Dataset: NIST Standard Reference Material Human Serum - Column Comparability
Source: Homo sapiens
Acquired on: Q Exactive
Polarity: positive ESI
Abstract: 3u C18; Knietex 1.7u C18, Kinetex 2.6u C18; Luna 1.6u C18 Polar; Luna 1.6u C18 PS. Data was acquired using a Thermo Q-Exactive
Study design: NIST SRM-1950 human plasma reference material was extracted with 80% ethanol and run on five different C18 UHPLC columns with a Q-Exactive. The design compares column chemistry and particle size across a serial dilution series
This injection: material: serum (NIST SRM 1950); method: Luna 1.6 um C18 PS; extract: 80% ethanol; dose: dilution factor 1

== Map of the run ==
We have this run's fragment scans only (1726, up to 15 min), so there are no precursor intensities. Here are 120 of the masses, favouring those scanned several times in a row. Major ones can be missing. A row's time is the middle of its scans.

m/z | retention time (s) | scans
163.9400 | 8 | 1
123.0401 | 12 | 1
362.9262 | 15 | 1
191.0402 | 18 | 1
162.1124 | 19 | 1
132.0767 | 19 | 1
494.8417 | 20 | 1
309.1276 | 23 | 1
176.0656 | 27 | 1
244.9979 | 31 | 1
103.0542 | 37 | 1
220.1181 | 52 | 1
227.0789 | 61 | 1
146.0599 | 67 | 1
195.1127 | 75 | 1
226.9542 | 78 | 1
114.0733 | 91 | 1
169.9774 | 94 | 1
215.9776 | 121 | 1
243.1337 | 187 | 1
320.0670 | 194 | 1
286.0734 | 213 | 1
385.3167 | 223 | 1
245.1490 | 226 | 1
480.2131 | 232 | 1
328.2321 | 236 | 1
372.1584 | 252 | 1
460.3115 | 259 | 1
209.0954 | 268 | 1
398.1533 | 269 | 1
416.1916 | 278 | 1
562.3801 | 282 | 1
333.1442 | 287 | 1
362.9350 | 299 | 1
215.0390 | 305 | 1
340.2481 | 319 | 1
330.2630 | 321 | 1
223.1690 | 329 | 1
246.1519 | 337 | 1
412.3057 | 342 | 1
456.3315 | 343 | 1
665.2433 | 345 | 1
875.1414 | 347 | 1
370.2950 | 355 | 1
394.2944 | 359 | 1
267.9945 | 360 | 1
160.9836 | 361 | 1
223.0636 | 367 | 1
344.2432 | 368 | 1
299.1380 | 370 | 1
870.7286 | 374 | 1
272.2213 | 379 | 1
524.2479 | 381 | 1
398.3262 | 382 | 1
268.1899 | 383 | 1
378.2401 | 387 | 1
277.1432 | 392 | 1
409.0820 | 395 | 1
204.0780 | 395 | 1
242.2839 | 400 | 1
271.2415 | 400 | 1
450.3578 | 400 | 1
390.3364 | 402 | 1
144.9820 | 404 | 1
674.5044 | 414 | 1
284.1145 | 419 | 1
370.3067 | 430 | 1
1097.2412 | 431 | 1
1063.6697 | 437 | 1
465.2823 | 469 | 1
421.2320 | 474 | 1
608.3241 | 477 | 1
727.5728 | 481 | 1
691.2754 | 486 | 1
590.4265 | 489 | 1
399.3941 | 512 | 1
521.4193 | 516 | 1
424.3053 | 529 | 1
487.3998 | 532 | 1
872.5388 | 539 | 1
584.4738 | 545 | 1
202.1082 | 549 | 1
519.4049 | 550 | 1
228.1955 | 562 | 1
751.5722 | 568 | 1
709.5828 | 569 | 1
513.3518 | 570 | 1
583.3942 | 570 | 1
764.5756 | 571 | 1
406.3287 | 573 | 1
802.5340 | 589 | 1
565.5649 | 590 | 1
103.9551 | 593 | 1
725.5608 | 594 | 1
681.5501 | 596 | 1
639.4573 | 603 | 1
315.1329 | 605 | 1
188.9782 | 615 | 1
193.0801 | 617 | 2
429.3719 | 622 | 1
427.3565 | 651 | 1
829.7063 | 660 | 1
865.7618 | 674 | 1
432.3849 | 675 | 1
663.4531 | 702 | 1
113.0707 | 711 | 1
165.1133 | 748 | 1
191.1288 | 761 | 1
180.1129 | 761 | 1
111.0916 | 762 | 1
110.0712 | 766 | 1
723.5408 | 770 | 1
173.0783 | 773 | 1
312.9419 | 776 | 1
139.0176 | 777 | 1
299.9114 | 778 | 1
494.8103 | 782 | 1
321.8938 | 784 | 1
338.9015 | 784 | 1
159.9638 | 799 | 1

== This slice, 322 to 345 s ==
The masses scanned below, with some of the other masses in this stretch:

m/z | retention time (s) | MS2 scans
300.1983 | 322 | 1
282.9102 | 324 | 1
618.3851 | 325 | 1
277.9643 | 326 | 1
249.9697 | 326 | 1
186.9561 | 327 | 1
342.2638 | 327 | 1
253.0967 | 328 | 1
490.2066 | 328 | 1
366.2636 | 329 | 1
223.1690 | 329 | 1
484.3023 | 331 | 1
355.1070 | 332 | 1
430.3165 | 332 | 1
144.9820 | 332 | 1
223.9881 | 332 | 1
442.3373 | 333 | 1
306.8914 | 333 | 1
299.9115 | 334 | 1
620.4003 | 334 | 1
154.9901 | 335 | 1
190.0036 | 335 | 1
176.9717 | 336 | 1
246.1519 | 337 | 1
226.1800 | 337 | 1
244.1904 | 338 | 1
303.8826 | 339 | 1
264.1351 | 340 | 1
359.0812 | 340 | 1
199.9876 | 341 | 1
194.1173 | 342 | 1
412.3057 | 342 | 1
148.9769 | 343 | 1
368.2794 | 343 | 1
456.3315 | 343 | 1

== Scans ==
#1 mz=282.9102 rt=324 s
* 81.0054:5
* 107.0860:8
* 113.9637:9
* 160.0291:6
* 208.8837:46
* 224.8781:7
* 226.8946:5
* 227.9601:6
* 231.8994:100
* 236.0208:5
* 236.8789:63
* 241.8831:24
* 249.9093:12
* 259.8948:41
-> Reads as inorganic or metal-containing ion. Confidence 0.80.

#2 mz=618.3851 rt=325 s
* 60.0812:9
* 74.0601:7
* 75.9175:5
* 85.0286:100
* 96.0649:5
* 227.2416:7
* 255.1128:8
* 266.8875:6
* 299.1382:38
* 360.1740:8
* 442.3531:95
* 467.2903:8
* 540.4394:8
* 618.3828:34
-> Mass differences fit C6H8O6 to 442.3531. Fragments with one fitting formula: 85.0286 C4H5O2+, 74.0601 C3H8NO+, 60.0812 C3H10N+. Commonly read as 85.0286 (the acylcarnitine marker), though other structures fit.

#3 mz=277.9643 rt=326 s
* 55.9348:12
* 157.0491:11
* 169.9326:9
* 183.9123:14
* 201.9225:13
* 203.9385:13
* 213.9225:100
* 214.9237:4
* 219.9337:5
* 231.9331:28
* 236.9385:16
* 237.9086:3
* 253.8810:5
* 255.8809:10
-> Reads as inorganic or metal-containing ion. Confidence 0.80.

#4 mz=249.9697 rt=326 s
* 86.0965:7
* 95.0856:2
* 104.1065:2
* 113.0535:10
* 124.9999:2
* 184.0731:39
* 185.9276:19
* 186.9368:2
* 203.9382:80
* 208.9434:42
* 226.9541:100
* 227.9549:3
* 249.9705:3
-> Reads as inorganic or metal-containing ion. Confidence 0.80.

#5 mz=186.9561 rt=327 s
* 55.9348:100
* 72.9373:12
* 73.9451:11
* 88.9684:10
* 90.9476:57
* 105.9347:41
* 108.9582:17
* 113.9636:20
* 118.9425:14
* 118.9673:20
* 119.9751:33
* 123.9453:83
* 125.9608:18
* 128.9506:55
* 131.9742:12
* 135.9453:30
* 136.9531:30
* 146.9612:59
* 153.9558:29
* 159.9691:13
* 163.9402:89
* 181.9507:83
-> Reads as inorganic or metal-containing ion. Confidence 0.80.

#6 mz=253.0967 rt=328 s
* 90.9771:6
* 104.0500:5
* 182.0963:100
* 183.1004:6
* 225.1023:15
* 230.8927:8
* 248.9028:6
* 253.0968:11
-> [M+H]+ of C15H12N2O2, probably phenytoin, O=C1NC(=O)C(c2ccccc2)(c2ccccc2)N1. Confidence 0.73. Class: Azolidines.
Fragment ions: 104.0500 C7H6N+ (C8H7NO2 lost); 182.0963 C13H12N+ (C2HNO2 lost); 225.1023 C14H13N2O+ (CO lost); 253.0968 precursor
Chance of each structure for C15H12N2O2 [M+H]+: 73% phenytoin, O=C1NC(=O)C(c2ccccc2)(c2ccccc2)N1; 7% 5-imino-4,4-diphenyl-1,3-oxazolidin-2-one, N=C1OC(=O)NC1(c1ccccc1)c1ccccc1; 6% 5,5-diphenylpyrazolidine-3,4-dione, O=C1NNC(c2ccccc2)(c2ccccc2)C1=O; 4% 6,6-diphenyl-4H-1,3,4-oxadiazin-5-one, O=C1NN=COC1(c1ccccc1)c1ccccc1; 10% other

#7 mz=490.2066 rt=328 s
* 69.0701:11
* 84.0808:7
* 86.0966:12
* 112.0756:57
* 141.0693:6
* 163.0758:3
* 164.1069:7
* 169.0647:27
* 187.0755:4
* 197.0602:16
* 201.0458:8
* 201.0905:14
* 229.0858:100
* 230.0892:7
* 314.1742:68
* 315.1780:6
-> C25H32NO9+; most likely C25H31NO9 as [M+H]+. No structure assigned. Confidence 0.89. Class: Organooxygen compounds.
Fragment ions: 69.0701 C5H9+; 84.0808 C5H10N+; 86.0966 C5H12N+; 112.0756 C6H10NO+; 141.0693 C11H9+; 164.1069 C10H14NO+; 169.0647 C12H9O+; 187.0755 C12H11O2+; 197.0602 C13H9O2+; 201.0905 C13H13O2+; 229.0858 C14H13O3+; 314.1742 C19H24NO3+ (C6H8O6 lost)
Chance of each structure for C25H31NO9 [M+H]+: 15% COc1cc(C=CC=CC=CC(=O)N2CCCCC2)ccc1OC1OC(C(=O)O)C(O)C(O)C1O (in silico); 85% other

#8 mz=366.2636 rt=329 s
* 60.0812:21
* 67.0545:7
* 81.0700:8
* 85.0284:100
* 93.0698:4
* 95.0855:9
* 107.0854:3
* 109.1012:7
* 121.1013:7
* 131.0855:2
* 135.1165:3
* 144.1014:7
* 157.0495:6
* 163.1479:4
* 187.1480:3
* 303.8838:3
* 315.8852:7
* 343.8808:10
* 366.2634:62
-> A weak lead: CAR 14:3, C21H35NO4, [M+H]+. Confidence 0.68.
Fragment ions: 60.0812 C3H10N+; 67.0545 C5H7+; 81.0700 C6H9+; 85.0284 C4H5O2+; 95.0855 C7H11+; 109.1012 C8H13+; 121.1013 C9H13+; 144.1014 C7H14NO2+; 157.0495 C7H9O4+; 366.2634 precursor

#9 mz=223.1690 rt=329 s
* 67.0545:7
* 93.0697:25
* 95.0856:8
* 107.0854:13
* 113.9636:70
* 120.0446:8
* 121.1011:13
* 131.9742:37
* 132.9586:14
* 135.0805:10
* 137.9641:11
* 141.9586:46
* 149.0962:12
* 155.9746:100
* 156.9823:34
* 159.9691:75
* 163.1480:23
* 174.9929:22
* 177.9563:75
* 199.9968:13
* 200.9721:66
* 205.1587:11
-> Tentative composition C14H23O2+. This spectrum alone may not be enough to confirm it. Much of the strong signal is not assigned to this ion.

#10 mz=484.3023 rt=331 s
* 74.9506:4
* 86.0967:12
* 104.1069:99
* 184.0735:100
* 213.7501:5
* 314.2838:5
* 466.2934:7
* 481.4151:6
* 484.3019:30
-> A weak lead: LPC 14:0;O, C22H46NO8P, [M+H]+. Confidence 0.94.
Fragment ions: 86.0967 C5H12N+; 104.1069 C5H14NO+; 184.0735 C5H15NO4P+; 466.2934 C22H45NO7P+ (H2O lost); 484.3019 precursor

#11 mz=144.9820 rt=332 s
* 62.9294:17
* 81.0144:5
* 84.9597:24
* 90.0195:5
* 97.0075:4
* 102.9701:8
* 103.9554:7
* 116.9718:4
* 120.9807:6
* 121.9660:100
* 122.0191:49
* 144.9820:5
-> Reads as inorganic or metal-containing ion. Confidence 0.80.

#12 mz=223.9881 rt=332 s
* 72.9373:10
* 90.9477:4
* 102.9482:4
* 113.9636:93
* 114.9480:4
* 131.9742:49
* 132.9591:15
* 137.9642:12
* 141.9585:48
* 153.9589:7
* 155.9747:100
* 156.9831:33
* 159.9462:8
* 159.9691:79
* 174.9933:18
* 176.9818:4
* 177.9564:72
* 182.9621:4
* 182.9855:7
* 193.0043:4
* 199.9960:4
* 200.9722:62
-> Reads as inorganic or metal-containing ion. Confidence 0.80.

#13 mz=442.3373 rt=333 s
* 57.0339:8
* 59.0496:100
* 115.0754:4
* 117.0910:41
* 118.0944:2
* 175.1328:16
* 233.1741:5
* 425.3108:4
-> [M+NH4]+ of C21H44O8, probably PPG (7), CC(O)COC(C)COC(C)COC(C)COC(C)COC(C)COC(C)CO. Confidence 0.86.
Fragment ions: 57.0339 C3H5O+; 59.0496 C3H7O+; 117.0910 C6H13O2+; 175.1328 C9H19O3+; 233.1741 C12H25O4+
Chance of each structure for C21H44O8 [M+NH4]+: 86% PPG (7), CC(O)COC(C)COC(C)COC(C)COC(C)COC(C)COC(C)CO; 3% CC(O)COCC(C)OCC(C)OCC(C)OCC(C)OCC(C)OCC(C)O; 11% other

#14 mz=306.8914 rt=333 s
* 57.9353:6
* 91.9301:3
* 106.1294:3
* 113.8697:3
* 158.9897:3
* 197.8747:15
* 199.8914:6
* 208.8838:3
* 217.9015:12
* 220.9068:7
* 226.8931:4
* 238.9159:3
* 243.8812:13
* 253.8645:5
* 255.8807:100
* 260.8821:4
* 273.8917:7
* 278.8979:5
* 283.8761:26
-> Reads as inorganic or metal-containing ion. Confidence 0.80.

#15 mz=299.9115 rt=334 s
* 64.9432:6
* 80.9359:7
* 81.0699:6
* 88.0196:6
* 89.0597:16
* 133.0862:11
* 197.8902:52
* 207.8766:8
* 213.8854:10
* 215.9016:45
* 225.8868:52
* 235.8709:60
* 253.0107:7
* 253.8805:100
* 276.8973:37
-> Reads as inorganic or metal-containing ion. Confidence 0.80.

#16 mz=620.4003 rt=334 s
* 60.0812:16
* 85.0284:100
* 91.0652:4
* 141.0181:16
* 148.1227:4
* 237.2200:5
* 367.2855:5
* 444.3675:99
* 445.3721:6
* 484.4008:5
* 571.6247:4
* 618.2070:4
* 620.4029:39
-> Mass differences fit C6H8O6 to 444.3675. Fragments with one fitting formula: 85.0284 C4H5O2+, 60.0812 C3H10N+. Commonly read as 85.0284 (the acylcarnitine marker), though other structures fit.

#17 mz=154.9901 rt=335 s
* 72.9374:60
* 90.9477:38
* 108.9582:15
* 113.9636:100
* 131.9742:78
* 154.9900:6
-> Reads as inorganic or metal-containing ion. Confidence 0.80.

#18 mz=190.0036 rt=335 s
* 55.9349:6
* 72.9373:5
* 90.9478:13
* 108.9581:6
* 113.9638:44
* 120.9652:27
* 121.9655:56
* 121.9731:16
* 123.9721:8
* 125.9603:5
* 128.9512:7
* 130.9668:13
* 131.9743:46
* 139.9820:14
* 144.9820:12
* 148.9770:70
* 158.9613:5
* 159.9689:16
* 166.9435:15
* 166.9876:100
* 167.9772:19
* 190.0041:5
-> Reads as inorganic or metal-containing ion. Confidence 0.80.

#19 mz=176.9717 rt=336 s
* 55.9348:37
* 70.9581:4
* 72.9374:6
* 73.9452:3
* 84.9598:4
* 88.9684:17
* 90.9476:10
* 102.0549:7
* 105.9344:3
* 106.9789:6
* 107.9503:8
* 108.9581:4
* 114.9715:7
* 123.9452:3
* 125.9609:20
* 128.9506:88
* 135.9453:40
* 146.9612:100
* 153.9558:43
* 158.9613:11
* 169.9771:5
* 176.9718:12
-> Reads as inorganic or metal-containing ion. Confidence 0.80.

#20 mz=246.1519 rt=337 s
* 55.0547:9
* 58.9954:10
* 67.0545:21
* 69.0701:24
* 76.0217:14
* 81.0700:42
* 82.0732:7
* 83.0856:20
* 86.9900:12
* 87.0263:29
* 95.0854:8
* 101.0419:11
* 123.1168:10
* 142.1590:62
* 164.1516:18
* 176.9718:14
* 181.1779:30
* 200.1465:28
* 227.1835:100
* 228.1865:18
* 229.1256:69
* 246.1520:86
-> The ion is C12H24NO2S+. Confidence 0.98. Class: Carboxylic acids and derivatives.
Fragment ions: 55.0547 C4H7+ (C8H17NO2S lost); 58.9954 C2H3S+ (C10H21NO2 lost); 67.0545 C5H7+ (C7H17NO2S lost); 69.0701 C5H9+ (C7H15NO2S lost); 76.0217 C2H6NS+ (C10H18O2 lost); 81.0700 C6H9+ (C6H15NO2S lost); 83.0856 C6H11+ (C6H13NO2S lost); 86.9900 C3H3OS+ (C9H21NO lost); 87.0263 C4H7S+ (C8H17NO2 lost); 95.0854 C7H11+ (C5H13NO2S lost); 101.0419 C5H9S+ (C7H15NO2 lost); 123.1168 C9H15+ (C3H9NO2S lost); 142.1590 C9H20N+ (C3H4O2S lost); 200.1465 C11H22NS+ (CH2O2 lost); 229.1256 C12H21O2S+ (NH3 lost); 246.1520 precursor

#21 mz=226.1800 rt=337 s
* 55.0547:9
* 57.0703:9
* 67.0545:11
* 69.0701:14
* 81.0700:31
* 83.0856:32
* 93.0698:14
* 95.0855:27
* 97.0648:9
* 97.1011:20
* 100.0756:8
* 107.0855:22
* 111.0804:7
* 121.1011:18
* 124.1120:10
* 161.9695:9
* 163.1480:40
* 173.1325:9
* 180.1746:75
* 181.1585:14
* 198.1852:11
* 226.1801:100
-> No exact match. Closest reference: FA 13:1;O2 ([M+H-H2O]+ 227.1642), shifted by -0.9840 (+HN -O). 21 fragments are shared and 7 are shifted. That gives C13H24NO2+. Likely change: O replaced by NH (such as acid to amide). The formula is firmer than the structure.
Fragment ions: 55.0547 C4H7+ (C9H17NO2 lost); 57.0703 C4H9+ (C9H15NO2 lost); 67.0545 C5H7+ (C8H17NO2 lost); 69.0701 C5H9+ (C8H15NO2 lost); 81.0700 C6H9+ (C7H15NO2 lost); 83.0856 C6H11+ (C7H13NO2 lost); 93.0698 C7H9+ (C6H15NO2 lost); 95.0855 C7H11+ (C6H13NO2 lost); 97.0648 C6H9O+ (C7H15NO lost); 97.1011 C7H13+ (C6H11NO2 lost); 100.0756 C5H10NO+ (C8H14O lost); 107.0855 C8H11+ (C5H13NO2 lost); 111.0804 C7H11O+ (C6H13NO lost); 121.1011 C9H13+ (C4H11NO2 lost); 124.1120 C8H14N+ (C5H10O2 lost); 163.1480 C12H19+ (CH5NO2 lost); 180.1746 C12H22N+ (CH2O2 lost); 181.1585 C12H21O+ (CH3NO lost); 226.1801 precursor

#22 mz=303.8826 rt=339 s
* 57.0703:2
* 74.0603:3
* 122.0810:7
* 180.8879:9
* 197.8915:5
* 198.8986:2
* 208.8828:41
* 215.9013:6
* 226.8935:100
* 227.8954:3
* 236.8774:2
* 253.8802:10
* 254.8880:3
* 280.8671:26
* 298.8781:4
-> Reads as inorganic or metal-containing ion. Confidence 0.80.

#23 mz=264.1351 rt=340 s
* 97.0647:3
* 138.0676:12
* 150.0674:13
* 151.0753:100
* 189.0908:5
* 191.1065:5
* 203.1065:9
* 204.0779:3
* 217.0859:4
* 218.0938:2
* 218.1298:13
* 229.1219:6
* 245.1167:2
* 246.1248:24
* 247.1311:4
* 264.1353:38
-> Tentative composition C13H23KNO2+. This ion alone may not settle the call. Confidence 0.57.
Fragment ions: 138.0676 C6H13KN+ (C7H10O2 lost); 150.0674 C7H13KN+ (C6H10O2 lost); 151.0753 C9H11O2+; 218.1298 C12H21KN+ (CH2O2 lost); 246.1248 C13H21KNO+ (H2O lost); 264.1353 precursor

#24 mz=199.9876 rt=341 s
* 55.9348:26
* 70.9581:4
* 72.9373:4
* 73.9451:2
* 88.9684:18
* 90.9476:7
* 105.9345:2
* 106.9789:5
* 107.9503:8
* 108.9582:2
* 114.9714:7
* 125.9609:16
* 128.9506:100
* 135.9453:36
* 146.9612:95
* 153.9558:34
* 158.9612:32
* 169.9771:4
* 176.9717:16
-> Reads as inorganic or metal-containing ion. Confidence 0.80.

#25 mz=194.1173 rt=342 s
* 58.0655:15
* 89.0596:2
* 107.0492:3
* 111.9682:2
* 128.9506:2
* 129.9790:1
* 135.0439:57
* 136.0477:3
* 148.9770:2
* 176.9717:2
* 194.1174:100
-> C11H16NO2+; most likely C11H16NO2 as [M]+. No structure assigned. Confidence 0.88.
Fragment ions: 58.0655 C3H8N+ (C8H8O2 lost); 107.0492 C7H7O+ (C4H9NO lost); 135.0439 C8H7O2+ (C3H9N lost); 194.1174 precursor
Chance of each structure for C11H16NO2 [M]+: 56% (4-carboxyphenyl)methyl-trimethylazanium, C[N+](C)(C)Cc1ccc(C(=O)O)cc1; 6% (3-carboxyphenyl)methyl-trimethylazanium, C[N+](C)(C)Cc1cccc(C(=O)O)c1; 38% other

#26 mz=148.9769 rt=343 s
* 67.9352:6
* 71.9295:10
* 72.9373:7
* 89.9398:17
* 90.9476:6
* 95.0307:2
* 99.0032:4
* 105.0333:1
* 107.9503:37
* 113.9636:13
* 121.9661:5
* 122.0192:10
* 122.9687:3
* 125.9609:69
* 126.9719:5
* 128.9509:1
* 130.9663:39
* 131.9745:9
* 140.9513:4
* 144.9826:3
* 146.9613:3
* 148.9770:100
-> Reads as inorganic or metal-containing ion. Confidence 0.80.

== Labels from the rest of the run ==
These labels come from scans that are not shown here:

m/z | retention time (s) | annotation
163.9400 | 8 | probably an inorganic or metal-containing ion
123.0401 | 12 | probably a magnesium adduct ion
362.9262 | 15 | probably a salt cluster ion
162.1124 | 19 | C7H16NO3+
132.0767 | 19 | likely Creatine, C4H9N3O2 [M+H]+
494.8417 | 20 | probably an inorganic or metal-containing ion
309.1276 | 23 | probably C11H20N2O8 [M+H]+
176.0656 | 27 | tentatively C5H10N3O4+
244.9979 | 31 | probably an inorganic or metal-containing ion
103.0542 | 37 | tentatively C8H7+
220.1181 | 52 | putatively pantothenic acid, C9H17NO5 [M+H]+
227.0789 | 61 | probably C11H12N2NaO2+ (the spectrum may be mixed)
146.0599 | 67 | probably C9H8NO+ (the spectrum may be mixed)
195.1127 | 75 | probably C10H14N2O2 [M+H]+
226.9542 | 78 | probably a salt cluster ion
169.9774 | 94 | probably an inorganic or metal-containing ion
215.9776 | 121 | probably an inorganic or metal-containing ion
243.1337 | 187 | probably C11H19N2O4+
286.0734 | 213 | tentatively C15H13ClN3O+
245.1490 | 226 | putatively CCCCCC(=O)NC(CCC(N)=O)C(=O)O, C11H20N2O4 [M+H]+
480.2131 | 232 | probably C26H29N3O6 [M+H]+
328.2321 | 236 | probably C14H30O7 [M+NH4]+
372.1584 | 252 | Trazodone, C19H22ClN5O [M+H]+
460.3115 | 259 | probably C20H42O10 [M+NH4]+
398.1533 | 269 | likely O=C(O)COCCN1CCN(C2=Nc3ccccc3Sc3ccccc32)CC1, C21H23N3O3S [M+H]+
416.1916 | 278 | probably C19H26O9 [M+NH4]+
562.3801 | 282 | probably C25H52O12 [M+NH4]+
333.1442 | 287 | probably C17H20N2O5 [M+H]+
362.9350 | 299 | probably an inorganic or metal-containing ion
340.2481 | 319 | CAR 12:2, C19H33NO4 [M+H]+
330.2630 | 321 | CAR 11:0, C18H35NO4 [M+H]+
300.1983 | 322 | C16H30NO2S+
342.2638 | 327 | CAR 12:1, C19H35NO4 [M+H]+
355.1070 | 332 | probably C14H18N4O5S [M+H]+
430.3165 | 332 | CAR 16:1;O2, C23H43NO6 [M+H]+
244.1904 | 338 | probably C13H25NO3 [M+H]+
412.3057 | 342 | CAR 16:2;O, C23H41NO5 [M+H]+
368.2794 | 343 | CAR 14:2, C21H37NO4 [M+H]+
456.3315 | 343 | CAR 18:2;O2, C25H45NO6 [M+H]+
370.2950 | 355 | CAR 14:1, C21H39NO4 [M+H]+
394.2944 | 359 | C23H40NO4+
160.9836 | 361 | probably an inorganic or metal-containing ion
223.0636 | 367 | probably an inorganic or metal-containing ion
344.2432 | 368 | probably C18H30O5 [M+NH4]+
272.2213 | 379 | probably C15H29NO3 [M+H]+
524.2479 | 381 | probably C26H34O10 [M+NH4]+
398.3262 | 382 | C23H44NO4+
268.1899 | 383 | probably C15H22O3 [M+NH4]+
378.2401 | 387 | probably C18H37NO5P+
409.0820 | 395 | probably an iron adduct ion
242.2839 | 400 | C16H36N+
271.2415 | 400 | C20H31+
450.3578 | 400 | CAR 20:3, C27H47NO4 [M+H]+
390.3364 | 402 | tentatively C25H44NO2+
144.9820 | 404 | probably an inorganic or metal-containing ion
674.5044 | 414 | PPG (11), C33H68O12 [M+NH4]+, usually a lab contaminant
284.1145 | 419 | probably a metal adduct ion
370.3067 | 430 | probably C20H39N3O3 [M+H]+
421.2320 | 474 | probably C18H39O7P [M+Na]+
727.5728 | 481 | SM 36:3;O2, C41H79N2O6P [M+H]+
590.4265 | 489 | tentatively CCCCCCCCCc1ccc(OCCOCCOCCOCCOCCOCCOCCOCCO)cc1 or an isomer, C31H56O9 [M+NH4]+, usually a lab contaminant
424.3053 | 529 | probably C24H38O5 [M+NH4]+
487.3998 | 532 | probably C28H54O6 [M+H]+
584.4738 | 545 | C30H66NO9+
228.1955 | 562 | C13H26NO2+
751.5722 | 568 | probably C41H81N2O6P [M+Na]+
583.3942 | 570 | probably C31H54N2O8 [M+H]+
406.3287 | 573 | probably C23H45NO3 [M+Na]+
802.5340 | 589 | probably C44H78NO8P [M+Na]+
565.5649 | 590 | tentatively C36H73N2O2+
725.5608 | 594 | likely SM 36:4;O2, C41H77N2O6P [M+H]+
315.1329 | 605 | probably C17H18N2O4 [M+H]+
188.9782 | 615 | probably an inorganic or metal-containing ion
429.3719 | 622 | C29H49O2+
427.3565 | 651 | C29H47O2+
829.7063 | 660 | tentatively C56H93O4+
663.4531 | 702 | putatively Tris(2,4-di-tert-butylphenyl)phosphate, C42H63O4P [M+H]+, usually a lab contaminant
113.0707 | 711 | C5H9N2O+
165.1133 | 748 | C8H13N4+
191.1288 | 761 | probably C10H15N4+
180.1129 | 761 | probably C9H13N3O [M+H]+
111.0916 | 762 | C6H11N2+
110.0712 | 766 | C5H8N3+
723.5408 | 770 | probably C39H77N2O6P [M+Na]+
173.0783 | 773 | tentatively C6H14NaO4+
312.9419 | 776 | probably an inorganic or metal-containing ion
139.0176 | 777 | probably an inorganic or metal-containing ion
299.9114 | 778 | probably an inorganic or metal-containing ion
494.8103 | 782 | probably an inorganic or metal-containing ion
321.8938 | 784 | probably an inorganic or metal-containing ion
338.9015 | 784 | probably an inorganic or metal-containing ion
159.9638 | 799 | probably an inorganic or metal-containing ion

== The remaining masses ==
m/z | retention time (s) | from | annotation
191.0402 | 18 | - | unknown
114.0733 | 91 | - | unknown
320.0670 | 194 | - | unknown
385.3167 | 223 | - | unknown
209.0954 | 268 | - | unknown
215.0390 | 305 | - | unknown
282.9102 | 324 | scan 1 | probably an inorganic or metal-containing ion
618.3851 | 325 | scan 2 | unknown
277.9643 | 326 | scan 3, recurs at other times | probably an inorganic or metal-containing ion (perhaps background, or a peak's tail)
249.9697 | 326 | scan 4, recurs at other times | probably an inorganic or metal-containing ion (perhaps background, or a peak's tail)
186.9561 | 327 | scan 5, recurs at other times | probably an inorganic or metal-containing ion (perhaps background, or a peak's tail)
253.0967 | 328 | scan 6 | likely phenytoin, C15H12N2O2 [M+H]+
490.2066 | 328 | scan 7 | probably C25H31NO9 [M+H]+
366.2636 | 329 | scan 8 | tentatively CAR 14:3, C21H35NO4 [M+H]+
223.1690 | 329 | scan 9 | tentatively C14H23O2+ (the spectrum may be mixed)
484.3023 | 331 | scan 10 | tentatively LPC 14:0;O, C22H46NO8P [M+H]+
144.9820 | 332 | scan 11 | probably an inorganic or metal-containing ion
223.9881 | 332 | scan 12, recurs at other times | probably an inorganic or metal-containing ion (perhaps background, or a peak's tail)
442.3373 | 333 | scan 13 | likely PPG (7), C21H44O8 [M+NH4]+, usually a lab contaminant
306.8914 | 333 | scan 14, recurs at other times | probably an inorganic or metal-containing ion (perhaps background, or a peak's tail)
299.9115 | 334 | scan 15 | probably an inorganic or metal-containing ion
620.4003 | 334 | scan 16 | unknown
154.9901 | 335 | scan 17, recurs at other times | probably an inorganic or metal-containing ion (perhaps background, or a peak's tail)
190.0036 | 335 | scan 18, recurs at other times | probably an inorganic or metal-containing ion (perhaps background, or a peak's tail)
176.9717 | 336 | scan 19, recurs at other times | probably an inorganic or metal-containing ion (perhaps background, or a peak's tail)
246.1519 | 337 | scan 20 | C12H24NO2S+
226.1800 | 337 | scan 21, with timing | probably [M+H-H2O]+ of the molecule that gives 244.1904 (C13H25NO3)
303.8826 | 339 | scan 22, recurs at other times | probably an inorganic or metal-containing ion (perhaps background, or a peak's tail)
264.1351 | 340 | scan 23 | tentatively C13H23KNO2+
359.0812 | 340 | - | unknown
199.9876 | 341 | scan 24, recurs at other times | probably an inorganic or metal-containing ion (perhaps background, or a peak's tail)
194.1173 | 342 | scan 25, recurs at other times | probably C11H16NO2 [M]+ (perhaps background, or a peak's tail)
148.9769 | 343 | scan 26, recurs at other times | probably an inorganic or metal-containing ion (perhaps background, or a peak's tail)
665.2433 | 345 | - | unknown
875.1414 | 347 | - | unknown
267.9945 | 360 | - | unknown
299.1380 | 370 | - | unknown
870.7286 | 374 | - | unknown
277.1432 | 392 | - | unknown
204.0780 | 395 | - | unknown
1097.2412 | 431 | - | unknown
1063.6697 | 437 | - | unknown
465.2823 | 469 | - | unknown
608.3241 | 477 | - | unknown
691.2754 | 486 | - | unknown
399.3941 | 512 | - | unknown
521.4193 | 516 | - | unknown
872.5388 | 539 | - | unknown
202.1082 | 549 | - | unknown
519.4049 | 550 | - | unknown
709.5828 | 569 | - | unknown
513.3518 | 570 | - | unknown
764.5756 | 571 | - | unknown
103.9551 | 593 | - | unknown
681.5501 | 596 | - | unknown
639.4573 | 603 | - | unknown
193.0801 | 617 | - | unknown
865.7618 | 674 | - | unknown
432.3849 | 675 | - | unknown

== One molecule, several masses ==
- At 338 s, 2 masses probably come from one molecule, C13H25NO3: 244.1904 [M+H]+ and 226.1800 [M+H-H2O]+.